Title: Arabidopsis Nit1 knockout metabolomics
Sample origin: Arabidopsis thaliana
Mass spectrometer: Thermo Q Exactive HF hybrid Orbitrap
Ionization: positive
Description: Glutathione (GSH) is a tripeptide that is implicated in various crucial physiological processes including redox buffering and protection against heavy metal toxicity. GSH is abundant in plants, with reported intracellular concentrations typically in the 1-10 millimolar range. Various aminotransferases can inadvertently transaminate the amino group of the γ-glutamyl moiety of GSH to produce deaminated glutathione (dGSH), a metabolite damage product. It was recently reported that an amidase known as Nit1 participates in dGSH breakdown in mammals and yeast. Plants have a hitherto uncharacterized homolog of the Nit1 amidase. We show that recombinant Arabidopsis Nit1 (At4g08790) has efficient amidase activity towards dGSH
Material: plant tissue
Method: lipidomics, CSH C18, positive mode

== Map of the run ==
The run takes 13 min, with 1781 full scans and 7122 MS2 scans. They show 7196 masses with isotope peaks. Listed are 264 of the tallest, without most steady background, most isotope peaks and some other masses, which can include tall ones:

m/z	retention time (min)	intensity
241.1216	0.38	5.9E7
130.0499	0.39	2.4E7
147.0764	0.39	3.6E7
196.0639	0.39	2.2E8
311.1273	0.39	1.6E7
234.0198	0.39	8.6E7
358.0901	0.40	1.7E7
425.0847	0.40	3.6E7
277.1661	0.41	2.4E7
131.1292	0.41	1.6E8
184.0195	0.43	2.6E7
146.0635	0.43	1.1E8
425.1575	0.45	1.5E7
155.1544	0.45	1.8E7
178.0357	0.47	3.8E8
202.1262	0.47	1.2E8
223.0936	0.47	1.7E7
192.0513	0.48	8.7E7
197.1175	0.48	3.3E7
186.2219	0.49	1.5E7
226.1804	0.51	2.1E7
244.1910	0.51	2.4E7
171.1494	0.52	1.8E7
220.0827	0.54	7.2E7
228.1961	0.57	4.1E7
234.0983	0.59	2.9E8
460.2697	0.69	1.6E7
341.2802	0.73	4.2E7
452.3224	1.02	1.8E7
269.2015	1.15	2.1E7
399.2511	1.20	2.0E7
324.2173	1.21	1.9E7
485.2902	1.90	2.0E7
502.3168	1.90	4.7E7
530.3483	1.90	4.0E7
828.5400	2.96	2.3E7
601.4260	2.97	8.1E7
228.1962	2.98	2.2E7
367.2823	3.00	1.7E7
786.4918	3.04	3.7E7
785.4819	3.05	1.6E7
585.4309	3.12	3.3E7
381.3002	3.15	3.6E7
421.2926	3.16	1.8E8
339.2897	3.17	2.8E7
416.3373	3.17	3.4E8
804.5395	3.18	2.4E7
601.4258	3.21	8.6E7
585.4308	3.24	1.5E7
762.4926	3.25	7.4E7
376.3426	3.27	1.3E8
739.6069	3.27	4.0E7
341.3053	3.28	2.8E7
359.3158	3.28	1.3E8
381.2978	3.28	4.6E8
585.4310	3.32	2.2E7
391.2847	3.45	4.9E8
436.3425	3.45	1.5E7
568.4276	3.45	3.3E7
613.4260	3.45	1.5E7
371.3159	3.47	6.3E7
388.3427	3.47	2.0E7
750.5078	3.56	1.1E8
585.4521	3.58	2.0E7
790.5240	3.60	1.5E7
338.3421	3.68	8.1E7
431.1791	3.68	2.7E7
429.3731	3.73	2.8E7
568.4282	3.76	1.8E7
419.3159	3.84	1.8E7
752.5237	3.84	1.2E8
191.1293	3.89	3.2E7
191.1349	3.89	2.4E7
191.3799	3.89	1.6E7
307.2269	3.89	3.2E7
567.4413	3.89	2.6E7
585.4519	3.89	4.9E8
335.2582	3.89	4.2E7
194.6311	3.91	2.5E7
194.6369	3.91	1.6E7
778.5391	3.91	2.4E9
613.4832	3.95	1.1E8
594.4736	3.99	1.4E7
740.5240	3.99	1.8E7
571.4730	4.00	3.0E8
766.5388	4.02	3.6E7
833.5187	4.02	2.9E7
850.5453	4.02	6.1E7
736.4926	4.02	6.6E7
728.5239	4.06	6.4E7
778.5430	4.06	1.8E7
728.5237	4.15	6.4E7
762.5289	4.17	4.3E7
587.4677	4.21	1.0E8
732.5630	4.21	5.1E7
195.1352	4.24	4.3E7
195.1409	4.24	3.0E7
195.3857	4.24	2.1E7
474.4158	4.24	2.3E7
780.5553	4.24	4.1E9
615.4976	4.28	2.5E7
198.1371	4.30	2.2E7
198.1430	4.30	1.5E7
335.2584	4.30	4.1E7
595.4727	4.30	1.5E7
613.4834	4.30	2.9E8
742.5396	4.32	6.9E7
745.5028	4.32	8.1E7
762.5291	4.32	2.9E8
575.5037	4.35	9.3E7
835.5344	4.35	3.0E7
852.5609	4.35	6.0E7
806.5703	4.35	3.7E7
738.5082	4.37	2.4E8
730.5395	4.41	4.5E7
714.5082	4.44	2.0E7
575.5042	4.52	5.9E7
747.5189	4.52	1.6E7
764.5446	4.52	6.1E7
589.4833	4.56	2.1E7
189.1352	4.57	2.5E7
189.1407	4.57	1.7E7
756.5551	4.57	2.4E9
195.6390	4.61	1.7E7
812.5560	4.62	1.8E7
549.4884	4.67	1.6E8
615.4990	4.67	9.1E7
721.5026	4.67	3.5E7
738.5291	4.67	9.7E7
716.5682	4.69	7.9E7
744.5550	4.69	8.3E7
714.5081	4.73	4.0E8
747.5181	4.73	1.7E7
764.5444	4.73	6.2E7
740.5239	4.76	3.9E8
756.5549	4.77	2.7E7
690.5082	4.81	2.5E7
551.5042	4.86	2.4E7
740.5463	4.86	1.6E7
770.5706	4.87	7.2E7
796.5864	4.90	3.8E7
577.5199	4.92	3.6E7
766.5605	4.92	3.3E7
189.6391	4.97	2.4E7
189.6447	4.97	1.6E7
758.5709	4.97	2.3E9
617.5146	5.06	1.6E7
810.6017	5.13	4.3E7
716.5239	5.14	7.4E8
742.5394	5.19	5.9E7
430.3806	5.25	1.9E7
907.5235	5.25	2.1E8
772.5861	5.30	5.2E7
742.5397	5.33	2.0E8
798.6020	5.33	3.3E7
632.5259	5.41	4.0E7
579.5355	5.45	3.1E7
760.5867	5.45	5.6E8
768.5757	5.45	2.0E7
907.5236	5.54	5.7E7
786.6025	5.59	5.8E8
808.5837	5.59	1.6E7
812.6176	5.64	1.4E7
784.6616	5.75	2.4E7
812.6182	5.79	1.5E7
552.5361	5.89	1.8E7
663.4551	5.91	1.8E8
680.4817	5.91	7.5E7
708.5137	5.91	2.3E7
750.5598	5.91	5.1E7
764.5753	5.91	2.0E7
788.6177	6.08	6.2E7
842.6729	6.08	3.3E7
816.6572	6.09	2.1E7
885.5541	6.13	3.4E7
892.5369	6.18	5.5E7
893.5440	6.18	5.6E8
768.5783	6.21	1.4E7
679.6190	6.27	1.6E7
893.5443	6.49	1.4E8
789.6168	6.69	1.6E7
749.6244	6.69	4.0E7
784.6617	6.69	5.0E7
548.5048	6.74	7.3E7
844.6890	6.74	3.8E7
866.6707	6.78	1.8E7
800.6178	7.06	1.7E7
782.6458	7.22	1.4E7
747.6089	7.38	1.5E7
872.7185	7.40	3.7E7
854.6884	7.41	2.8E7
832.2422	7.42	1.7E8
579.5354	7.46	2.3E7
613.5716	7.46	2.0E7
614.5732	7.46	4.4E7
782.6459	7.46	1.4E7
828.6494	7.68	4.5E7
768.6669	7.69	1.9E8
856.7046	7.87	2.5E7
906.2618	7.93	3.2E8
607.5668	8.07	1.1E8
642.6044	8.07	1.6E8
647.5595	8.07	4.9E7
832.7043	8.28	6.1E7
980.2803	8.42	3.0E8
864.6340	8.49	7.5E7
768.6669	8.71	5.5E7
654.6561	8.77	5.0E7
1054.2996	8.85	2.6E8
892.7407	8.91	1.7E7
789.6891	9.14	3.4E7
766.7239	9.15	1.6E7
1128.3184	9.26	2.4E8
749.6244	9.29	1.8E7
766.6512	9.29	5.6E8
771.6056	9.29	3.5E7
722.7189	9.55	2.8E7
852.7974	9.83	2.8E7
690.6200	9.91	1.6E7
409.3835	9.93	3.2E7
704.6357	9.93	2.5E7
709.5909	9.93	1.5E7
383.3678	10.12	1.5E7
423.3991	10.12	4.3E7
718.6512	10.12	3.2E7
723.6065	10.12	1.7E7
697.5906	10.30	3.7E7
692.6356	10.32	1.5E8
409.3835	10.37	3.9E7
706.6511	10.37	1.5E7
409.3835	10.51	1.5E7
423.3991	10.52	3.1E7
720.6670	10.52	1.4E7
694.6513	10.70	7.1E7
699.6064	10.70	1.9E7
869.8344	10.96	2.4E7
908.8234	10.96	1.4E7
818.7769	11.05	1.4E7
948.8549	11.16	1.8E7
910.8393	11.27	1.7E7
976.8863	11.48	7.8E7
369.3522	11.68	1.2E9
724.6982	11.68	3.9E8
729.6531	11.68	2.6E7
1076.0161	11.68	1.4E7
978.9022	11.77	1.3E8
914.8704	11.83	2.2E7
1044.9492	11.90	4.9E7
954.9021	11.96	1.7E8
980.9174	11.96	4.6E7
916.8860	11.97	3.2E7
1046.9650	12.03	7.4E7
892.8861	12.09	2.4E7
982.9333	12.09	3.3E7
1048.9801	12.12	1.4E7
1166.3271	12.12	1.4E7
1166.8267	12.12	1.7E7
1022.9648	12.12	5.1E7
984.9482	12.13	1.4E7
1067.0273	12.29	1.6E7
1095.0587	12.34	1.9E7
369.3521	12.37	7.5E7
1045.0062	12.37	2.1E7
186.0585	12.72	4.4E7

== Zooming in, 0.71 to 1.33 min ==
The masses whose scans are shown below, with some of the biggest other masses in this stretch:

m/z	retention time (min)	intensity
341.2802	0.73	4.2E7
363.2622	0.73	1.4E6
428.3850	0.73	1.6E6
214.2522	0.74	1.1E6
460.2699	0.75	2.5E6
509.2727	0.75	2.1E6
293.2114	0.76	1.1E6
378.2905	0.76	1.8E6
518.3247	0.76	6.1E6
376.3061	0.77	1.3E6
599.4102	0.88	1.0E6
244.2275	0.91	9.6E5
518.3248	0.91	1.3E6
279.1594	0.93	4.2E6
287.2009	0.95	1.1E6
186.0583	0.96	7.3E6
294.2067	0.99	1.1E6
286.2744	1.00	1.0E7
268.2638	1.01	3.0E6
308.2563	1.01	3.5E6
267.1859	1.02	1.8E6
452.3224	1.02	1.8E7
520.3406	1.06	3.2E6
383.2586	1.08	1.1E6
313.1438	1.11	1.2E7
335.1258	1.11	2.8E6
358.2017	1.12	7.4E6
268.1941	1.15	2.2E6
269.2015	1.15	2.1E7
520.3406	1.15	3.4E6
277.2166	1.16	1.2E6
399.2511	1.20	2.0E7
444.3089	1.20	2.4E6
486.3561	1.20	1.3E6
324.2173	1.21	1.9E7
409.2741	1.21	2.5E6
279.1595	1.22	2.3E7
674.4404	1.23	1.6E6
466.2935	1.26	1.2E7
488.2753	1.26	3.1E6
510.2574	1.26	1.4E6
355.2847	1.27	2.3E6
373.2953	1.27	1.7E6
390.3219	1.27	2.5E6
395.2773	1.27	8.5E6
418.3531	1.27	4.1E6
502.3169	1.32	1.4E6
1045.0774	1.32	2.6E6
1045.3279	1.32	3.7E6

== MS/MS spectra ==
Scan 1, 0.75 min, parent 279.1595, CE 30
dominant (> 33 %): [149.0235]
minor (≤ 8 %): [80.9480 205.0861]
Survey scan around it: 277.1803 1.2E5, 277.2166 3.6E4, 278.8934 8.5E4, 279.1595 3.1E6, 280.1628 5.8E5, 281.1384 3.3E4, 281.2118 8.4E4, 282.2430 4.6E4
C16H23O4+; most likely C16H22O4 as [M+H]+. No structure assigned. Likely class: Benzene and substituted derivatives.
Peak formulas, by exact mass: 149.0235: C8H5O3+
Structure candidates for C16H22O4 [M+H]+, most likely first: 41% Dibutyl phthalate, CCCCOC(=O)c1ccccc1C(=O)OCCCC; 3% Octyl hydrogen phthalate, CCCCCCCCOC(=O)c1ccccc1C(=O)O; 3% Diisobutyl phthalate, CC(C)COC(=O)c1ccccc1C(=O)OCC(C)C; 53% other

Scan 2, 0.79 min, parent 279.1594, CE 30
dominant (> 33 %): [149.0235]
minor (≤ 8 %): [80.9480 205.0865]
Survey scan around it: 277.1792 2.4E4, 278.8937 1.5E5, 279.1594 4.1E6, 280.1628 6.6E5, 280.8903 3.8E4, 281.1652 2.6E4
[M+H]+ of C16H22O4; a weak lead is Dibutyl phthalate, CCCCOC(=O)c1ccccc1C(=O)OCCCC or something close to it. Likely class: Benzene and substituted derivatives.
Peak formulas, by exact mass: 149.0235: C8H5O3+
Structure candidates for C16H22O4 [M+H]+, most likely first: 47% Dibutyl phthalate, CCCCOC(=O)c1ccccc1C(=O)OCCCC; 4% Diisobutyl phthalate, CC(C)COC(=O)c1ccccc1C(=O)OCC(C)C; 4% Octyl hydrogen phthalate, CCCCCCCCOC(=O)c1ccccc1C(=O)O; 45% other

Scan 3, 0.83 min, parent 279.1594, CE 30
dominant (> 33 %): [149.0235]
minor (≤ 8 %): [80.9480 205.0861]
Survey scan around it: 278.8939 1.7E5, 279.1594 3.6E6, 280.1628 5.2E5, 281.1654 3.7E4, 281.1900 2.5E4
[M+H]+ of C16H22O4; a weak lead is Dibutyl phthalate, CCCCOC(=O)c1ccccc1C(=O)OCCCC or something close to it. Likely class: Benzene and substituted derivatives.
Peak formulas, by exact mass: 149.0235: C8H5O3+
Structure candidates for C16H22O4 [M+H]+, most likely first: 41% Dibutyl phthalate, CCCCOC(=O)c1ccccc1C(=O)OCCCC; 4% Diisobutyl phthalate, CC(C)COC(=O)c1ccccc1C(=O)OCC(C)C; 4% Octyl hydrogen phthalate, CCCCCCCCOC(=O)c1ccccc1C(=O)O; 51% other

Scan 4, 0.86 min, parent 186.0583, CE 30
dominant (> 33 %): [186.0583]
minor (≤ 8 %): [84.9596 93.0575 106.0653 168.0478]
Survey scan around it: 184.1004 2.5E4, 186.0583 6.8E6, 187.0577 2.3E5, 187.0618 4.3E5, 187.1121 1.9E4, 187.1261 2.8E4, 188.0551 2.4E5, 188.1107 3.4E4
Best ion formula, uncertain: C8H12NO2S+. This spectrum alone may not be enough to confirm it.
Peak formulas, by exact mass: 186.0583: C8H12NO2S+ (precursor); 168.0478: C8H10NOS+ loss of H2O; 106.0653: C7H8N+ loss of CH4O2S; 93.0575: C6H7N+•

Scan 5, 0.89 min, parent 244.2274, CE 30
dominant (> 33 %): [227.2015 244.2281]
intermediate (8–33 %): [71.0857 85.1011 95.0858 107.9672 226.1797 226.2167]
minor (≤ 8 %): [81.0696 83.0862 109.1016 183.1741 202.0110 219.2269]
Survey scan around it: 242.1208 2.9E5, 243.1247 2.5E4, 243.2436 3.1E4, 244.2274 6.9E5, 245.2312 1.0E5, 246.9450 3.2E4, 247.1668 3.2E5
[M+H]+ of C14H29NO2; a weak lead is N-(3-hydroxypropyl)undecanamide, CCCCCCCCCCC(=O)NCCCO or something close to it. Likely class: Organonitrogen compounds.
Peak formulas, by exact mass: 244.2281: C14H30NO2+ (precursor); 227.2015: C14H27O2+ loss of NH3; 226.2167: C14H28NO+ loss of H2O; 183.1741: C12H23O+ loss of C2H7NO; 109.1016: C8H13+; 95.0858: C7H11+; 85.1011: C6H13+; 83.0862: C6H11+; 81.0696: C6H9+; 71.0857: C5H11+

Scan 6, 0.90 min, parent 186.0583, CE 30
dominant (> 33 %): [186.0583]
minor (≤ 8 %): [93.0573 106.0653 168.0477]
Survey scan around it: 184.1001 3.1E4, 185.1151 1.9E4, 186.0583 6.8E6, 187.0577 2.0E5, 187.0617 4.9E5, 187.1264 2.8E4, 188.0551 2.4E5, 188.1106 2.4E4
Best ion formula, uncertain: C8H12NO2S+. This spectrum alone may not be enough to confirm it.
Peak formulas, by exact mass: 186.0583: C8H12NO2S+ (precursor); 168.0477: C8H10NOS+ loss of H2O; 106.0653: C7H8N+ loss of CH4O2S; 93.0573: C6H7N+•

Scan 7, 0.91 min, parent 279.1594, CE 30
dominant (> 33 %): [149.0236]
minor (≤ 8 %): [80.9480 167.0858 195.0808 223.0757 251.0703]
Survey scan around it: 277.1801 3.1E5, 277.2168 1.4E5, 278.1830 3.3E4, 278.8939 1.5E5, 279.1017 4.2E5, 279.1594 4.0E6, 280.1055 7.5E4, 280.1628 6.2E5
C16H23O4+; most likely C16H22O4 as [M+H]+. No structure assigned. Likely class: Benzene and substituted derivatives.
Peak formulas, by exact mass: 149.0236: C8H5O3+

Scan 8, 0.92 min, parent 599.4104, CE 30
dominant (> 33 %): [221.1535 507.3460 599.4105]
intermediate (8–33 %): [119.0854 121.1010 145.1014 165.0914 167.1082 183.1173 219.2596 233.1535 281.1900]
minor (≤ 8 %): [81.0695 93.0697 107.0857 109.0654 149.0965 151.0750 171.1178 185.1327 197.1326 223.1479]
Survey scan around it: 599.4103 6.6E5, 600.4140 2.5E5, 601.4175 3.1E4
Composition C40H55O4+; not identified further. Likely class: Prenol lipids.
Peak formulas, by exact mass: 599.4105: C40H55O4+ (precursor); 281.1900: C20H25O+; 233.1535: C15H21O2+; 223.1479: C17H19+; 221.1535: C14H21O2+; 197.1326: C15H17+; 185.1327: C14H17+; 183.1173: C14H15+; 171.1178: C13H15+; 165.0914: C10H13O2+; 151.0750: C9H11O2+; 149.0965: C10H13O+; 145.1014: C11H13+; 119.0854: C9H11+; 109.0654: C7H9O+; 107.0857: C8H11+; 93.0697: C7H9+; 81.0695: C6H9+

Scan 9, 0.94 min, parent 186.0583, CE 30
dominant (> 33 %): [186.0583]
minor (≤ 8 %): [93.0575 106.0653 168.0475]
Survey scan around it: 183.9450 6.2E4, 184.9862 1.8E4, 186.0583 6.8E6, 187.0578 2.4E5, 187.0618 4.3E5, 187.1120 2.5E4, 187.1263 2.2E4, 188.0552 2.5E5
Best ion formula, uncertain: C8H12NO2S+. This spectrum alone may not be enough to confirm it.
Peak formulas, by exact mass: 186.0583: C8H12NO2S+ (precursor); 168.0475: C8H10NOS+ loss of H2O; 106.0653: C7H8N+ loss of CH4O2S; 93.0575: C6H7N+•

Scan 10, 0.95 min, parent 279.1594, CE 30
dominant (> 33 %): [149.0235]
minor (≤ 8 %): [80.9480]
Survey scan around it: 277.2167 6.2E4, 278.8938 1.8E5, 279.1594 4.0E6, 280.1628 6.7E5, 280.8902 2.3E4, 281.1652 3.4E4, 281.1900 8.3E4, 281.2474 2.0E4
[M+H]+ of C16H22O4; a weak lead is Dibutyl phthalate, CCCCOC(=O)c1ccccc1C(=O)OCCCC or something close to it. Likely class: Benzene and substituted derivatives.
Peak formulas, by exact mass: 149.0235: C8H5O3+
Structure candidates for C16H22O4 [M+H]+, most likely first: 41% Dibutyl phthalate, CCCCOC(=O)c1ccccc1C(=O)OCCCC; 4% Octyl hydrogen phthalate, CCCCCCCCOC(=O)c1ccccc1C(=O)O; 3% Diisobutyl phthalate, CC(C)COC(=O)c1ccccc1C(=O)OCC(C)C; 52% other

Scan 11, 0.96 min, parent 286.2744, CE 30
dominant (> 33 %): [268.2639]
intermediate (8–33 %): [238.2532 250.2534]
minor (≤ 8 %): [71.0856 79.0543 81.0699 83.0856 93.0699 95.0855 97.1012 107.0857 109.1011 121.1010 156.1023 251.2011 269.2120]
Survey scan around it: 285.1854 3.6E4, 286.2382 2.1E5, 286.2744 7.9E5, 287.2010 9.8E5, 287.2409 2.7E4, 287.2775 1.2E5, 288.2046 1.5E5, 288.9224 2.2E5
C17H36NO2+; most likely C17H35NO2 as [M+H]+. No structure assigned. Likely class: Organooxygen compounds.
Peak formulas, by exact mass: 268.2639: C17H34NO+ loss of H2O; 250.2534: C17H32N+ loss of 2 H2O; 238.2532: C16H32N+ loss of CH4O2

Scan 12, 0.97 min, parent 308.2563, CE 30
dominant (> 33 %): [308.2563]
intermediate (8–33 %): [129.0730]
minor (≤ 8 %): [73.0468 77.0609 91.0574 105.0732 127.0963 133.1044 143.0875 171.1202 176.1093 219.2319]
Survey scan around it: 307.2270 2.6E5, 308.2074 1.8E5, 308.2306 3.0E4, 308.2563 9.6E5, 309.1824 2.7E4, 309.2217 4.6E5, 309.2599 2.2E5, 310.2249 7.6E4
Appears at about the same time as scan 11, and the two masses fit one molecule, C17H35NO2, as [M+H]+ there and [M+Na]+ here. The ion is then C17H35NNaO2+.

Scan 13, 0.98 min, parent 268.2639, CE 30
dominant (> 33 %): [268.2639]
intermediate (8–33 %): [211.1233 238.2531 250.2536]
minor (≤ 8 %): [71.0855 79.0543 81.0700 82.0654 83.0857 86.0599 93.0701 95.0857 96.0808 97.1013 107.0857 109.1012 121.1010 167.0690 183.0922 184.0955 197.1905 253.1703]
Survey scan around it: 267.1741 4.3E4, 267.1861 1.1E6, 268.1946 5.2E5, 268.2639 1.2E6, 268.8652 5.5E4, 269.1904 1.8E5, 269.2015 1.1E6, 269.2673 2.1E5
Comes out with scan 11, and the two masses fit one molecule, C17H35NO2, as [M+H]+ there and [M+H-H2O]+ here. That would make the ion C17H34NO+.

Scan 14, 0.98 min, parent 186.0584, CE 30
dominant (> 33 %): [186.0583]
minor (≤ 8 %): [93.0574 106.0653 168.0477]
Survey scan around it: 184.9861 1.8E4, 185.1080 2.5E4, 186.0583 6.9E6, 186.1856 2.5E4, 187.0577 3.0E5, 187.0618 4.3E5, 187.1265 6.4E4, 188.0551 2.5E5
Best ion formula, uncertain: C8H12NO2S+. This spectrum alone may not be enough to confirm it.
Peak formulas, by exact mass: 186.0583: C8H12NO2S+ (precursor); 168.0477: C8H10NOS+ loss of H2O; 106.0653: C7H8N+ loss of CH4O2S; 93.0574: C6H7N+•

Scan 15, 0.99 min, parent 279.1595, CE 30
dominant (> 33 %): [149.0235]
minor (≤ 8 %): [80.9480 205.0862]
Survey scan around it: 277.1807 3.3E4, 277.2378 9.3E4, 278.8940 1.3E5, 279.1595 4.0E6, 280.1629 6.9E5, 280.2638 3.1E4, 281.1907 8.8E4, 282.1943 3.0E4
C16H23O4+; most likely C16H22O4 as [M+H]+. No structure assigned. Likely class: Benzene and substituted derivatives.
Peak formulas, by exact mass: 149.0235: C8H5O3+
Structure candidates for C16H22O4 [M+H]+, most likely first: 41% Dibutyl phthalate, CCCCOC(=O)c1ccccc1C(=O)OCCCC; 3% Octyl hydrogen phthalate, CCCCCCCCOC(=O)c1ccccc1C(=O)O; 56% other

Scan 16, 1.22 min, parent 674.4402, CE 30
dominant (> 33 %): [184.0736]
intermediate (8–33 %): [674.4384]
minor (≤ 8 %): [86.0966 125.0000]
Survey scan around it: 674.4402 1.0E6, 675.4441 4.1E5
Best ion formula, uncertain: C35H65NO9P+. Likely class: Glycerophospholipids.
Peak formulas, by exact mass: 674.4384: C35H65NO9P+ (precursor); 184.0736: C5H15NO4P+; 86.0966: C5H12N+

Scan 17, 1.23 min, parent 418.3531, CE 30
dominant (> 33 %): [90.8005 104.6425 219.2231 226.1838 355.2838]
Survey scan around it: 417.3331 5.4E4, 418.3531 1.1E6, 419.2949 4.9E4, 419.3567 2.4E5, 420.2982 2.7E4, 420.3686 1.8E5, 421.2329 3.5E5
Best ion formula, uncertain: C23H48NO5+. A better scan would help confirm this. Some main peaks are unassigned, so the spectrum may be mixed.

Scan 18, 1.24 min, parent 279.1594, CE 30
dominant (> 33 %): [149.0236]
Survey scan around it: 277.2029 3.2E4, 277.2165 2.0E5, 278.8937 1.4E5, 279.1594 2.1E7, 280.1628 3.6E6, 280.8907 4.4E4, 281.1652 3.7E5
[M+H]+ of C16H22O4; a weak lead is Dibutyl phthalate, CCCCOC(=O)c1ccccc1C(=O)OCCCC or something close to it. Likely class: Benzene and substituted derivatives. A better scan would help confirm this.
Peak formulas, by exact mass: 149.0236: C8H5O3+
Structure candidates for C16H22O4 [M+H]+, most likely first: 44% Dibutyl phthalate, CCCCOC(=O)c1ccccc1C(=O)OCCCC; 7% Diisobutyl phthalate, CC(C)COC(=O)c1ccccc1C(=O)OCC(C)C; 5% Octyl hydrogen phthalate, CCCCCCCCOC(=O)c1ccccc1C(=O)O; 3% MEHP, CCCCC(CC)COC(=O)c1ccccc1C(=O)O; 41% other

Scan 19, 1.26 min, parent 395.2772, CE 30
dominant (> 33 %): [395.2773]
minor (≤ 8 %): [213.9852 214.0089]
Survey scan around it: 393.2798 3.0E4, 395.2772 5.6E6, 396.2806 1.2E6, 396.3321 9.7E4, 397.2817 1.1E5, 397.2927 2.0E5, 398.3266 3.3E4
Composition C21H40NaO5+; not identified further. This ion alone may not settle the call.

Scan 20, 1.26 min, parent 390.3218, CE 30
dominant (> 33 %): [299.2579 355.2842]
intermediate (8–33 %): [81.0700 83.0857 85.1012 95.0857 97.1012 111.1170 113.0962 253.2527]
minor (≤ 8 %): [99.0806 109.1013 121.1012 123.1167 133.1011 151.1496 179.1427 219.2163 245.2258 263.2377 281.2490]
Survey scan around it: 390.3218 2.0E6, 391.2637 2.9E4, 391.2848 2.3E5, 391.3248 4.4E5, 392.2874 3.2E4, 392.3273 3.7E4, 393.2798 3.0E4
Appears at about the same time as scan 19, and together they fit one molecule, C21H40O5, as [M+Na]+ there and [M+NH4]+ here. Likely the lipid MG 18:1;O (C21H40O5, [M+NH4]+).
Peak formulas, by exact mass: 355.2842: C21H39O4+ loss of H2O + NH3; 299.2579: C18H35O3+ loss of C3H9NO2; 263.2377: C18H31O+; 253.2527: C17H33O+; 113.0962: C7H13O+; 111.1170: C8H15+; 109.1013: C8H13+; 97.1012: C7H13+; 95.0857: C7H11+; 85.1012: C6H13+; 83.0857: C6H11+; 81.0700: C6H9+

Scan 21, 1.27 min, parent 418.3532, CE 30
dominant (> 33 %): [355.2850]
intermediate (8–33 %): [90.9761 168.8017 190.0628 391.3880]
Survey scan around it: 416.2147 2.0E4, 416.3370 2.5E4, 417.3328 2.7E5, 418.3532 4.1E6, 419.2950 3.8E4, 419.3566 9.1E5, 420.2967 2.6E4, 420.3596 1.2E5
Best ion formula, uncertain: C23H48NO5+. A better scan would help confirm this.
Peak formulas, by exact mass: 355.2850: C21H39O4+

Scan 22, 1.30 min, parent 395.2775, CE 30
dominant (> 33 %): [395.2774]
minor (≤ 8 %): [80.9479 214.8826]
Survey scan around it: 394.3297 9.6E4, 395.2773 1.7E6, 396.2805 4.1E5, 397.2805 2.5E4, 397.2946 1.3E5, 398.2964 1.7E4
Elutes with scan 20, and together they fit one molecule, C21H40O5, as [M+NH4]+ there and [M+Na]+ here. The ion is then C21H40NaO5+.

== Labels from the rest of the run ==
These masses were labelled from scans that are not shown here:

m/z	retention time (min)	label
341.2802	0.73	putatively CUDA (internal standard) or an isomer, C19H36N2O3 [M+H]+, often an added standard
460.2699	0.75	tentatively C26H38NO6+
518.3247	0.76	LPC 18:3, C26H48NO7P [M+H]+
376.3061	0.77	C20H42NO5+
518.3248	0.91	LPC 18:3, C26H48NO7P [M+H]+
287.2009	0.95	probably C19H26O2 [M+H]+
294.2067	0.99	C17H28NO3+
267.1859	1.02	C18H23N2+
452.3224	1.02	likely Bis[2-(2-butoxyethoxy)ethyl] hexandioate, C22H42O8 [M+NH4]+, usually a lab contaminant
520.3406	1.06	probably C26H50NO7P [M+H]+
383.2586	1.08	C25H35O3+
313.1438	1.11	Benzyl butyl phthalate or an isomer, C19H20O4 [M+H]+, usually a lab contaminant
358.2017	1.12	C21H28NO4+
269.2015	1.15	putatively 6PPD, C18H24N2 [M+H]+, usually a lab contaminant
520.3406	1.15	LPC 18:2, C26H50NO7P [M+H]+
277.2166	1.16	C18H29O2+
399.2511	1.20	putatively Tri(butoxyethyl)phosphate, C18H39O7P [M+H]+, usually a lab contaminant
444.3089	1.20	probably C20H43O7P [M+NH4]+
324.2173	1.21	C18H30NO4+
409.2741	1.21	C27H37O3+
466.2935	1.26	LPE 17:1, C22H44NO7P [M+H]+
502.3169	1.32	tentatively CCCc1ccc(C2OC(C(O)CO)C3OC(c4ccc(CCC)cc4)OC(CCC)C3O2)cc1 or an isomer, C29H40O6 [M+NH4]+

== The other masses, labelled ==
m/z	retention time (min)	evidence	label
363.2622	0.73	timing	probably [M+Na]+ of the molecule that gives 341.2802 (putatively CUDA (internal standard) or an isomer), often an added standard
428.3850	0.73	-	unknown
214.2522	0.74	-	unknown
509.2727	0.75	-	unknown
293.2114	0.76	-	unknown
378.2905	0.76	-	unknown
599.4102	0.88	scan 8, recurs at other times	C40H55O4+ (perhaps background, or a peak's tail)
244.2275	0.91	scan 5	tentatively N-(3-hydroxypropyl)undecanamide or an isomer, C14H29NO2 [M+H]+
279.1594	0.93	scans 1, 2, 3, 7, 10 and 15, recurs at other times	tentatively Dibutyl phthalate or an isomer, C16H22O4 [M+H]+, usually a lab contaminant (perhaps background, or a peak's tail)
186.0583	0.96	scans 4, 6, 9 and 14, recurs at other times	tentatively C8H12NO2S+ (perhaps background, or a peak's tail)
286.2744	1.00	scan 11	probably C17H35NO2 [M+H]+
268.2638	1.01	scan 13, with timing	probably [M+H-H2O]+ of the molecule that gives 286.2744 (C17H35NO2)
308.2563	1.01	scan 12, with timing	probably [M+Na]+ of the molecule that gives 286.2744 (C17H35NO2)
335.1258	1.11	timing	probably [M+Na]+ of the molecule that gives 313.1438 (Benzyl butyl phthalate or an isomer), usually a lab contaminant
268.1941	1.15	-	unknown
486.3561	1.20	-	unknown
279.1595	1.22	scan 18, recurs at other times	tentatively Dibutyl phthalate or an isomer, C16H22O4 [M+H]+, usually a lab contaminant (perhaps background, or a peak's tail)
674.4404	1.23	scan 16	tentatively C35H65NO9P+
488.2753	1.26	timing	probably [M+Na]+ of the molecule that gives 466.2935 (LPE 17:1)
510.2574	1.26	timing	probably [M+2Na-H]+ of the molecule that gives 466.2935 (LPE 17:1)
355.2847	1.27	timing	probably [M+H-H2O]+ of the molecule that gives 390.3219 (likely MG 18:1;O)
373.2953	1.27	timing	probably [M+H]+ of the molecule that gives 390.3219 (likely MG 18:1;O)
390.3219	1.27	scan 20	likely MG 18:1;O, C21H40O5 [M+NH4]+
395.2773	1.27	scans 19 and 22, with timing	probably [M+Na]+ of the molecule that gives 390.3219 (likely MG 18:1;O)
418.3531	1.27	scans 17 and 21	tentatively C23H48NO5+ (the spectrum may be mixed)
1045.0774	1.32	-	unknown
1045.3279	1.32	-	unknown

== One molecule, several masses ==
- At 0.73 min, 2 masses probably come from one molecule, putatively CUDA (internal standard) or an isomer (C19H36N2O3), often an added standard: 341.2802 [M+H]+ and 363.2622 [M+Na]+.
- At 1.00 min, 3 masses probably come from one molecule, C17H35NO2: 286.2744 [M+H]+, 308.2563 [M+Na]+ and 268.2638 [M+H-H2O]+.
- At 1.11 min, 2 masses probably come from one molecule, Benzyl butyl phthalate or an isomer (C19H20O4), usually a lab contaminant: 313.1438 [M+H]+ and 335.1258 [M+Na]+.
- At 1.26 min, 3 masses probably come from one molecule, LPE 17:1 (C22H44NO7P): 466.2935 [M+H]+, 488.2753 [M+Na]+ and 510.2574 [M+2Na-H]+.
- At 1.27 min, 4 masses probably come from one molecule, likely MG 18:1;O (C21H40O5): 390.3219 [M+NH4]+, 373.2953 [M+H]+, 395.2773 [M+Na]+ and 355.2847 [M+H-H2O]+.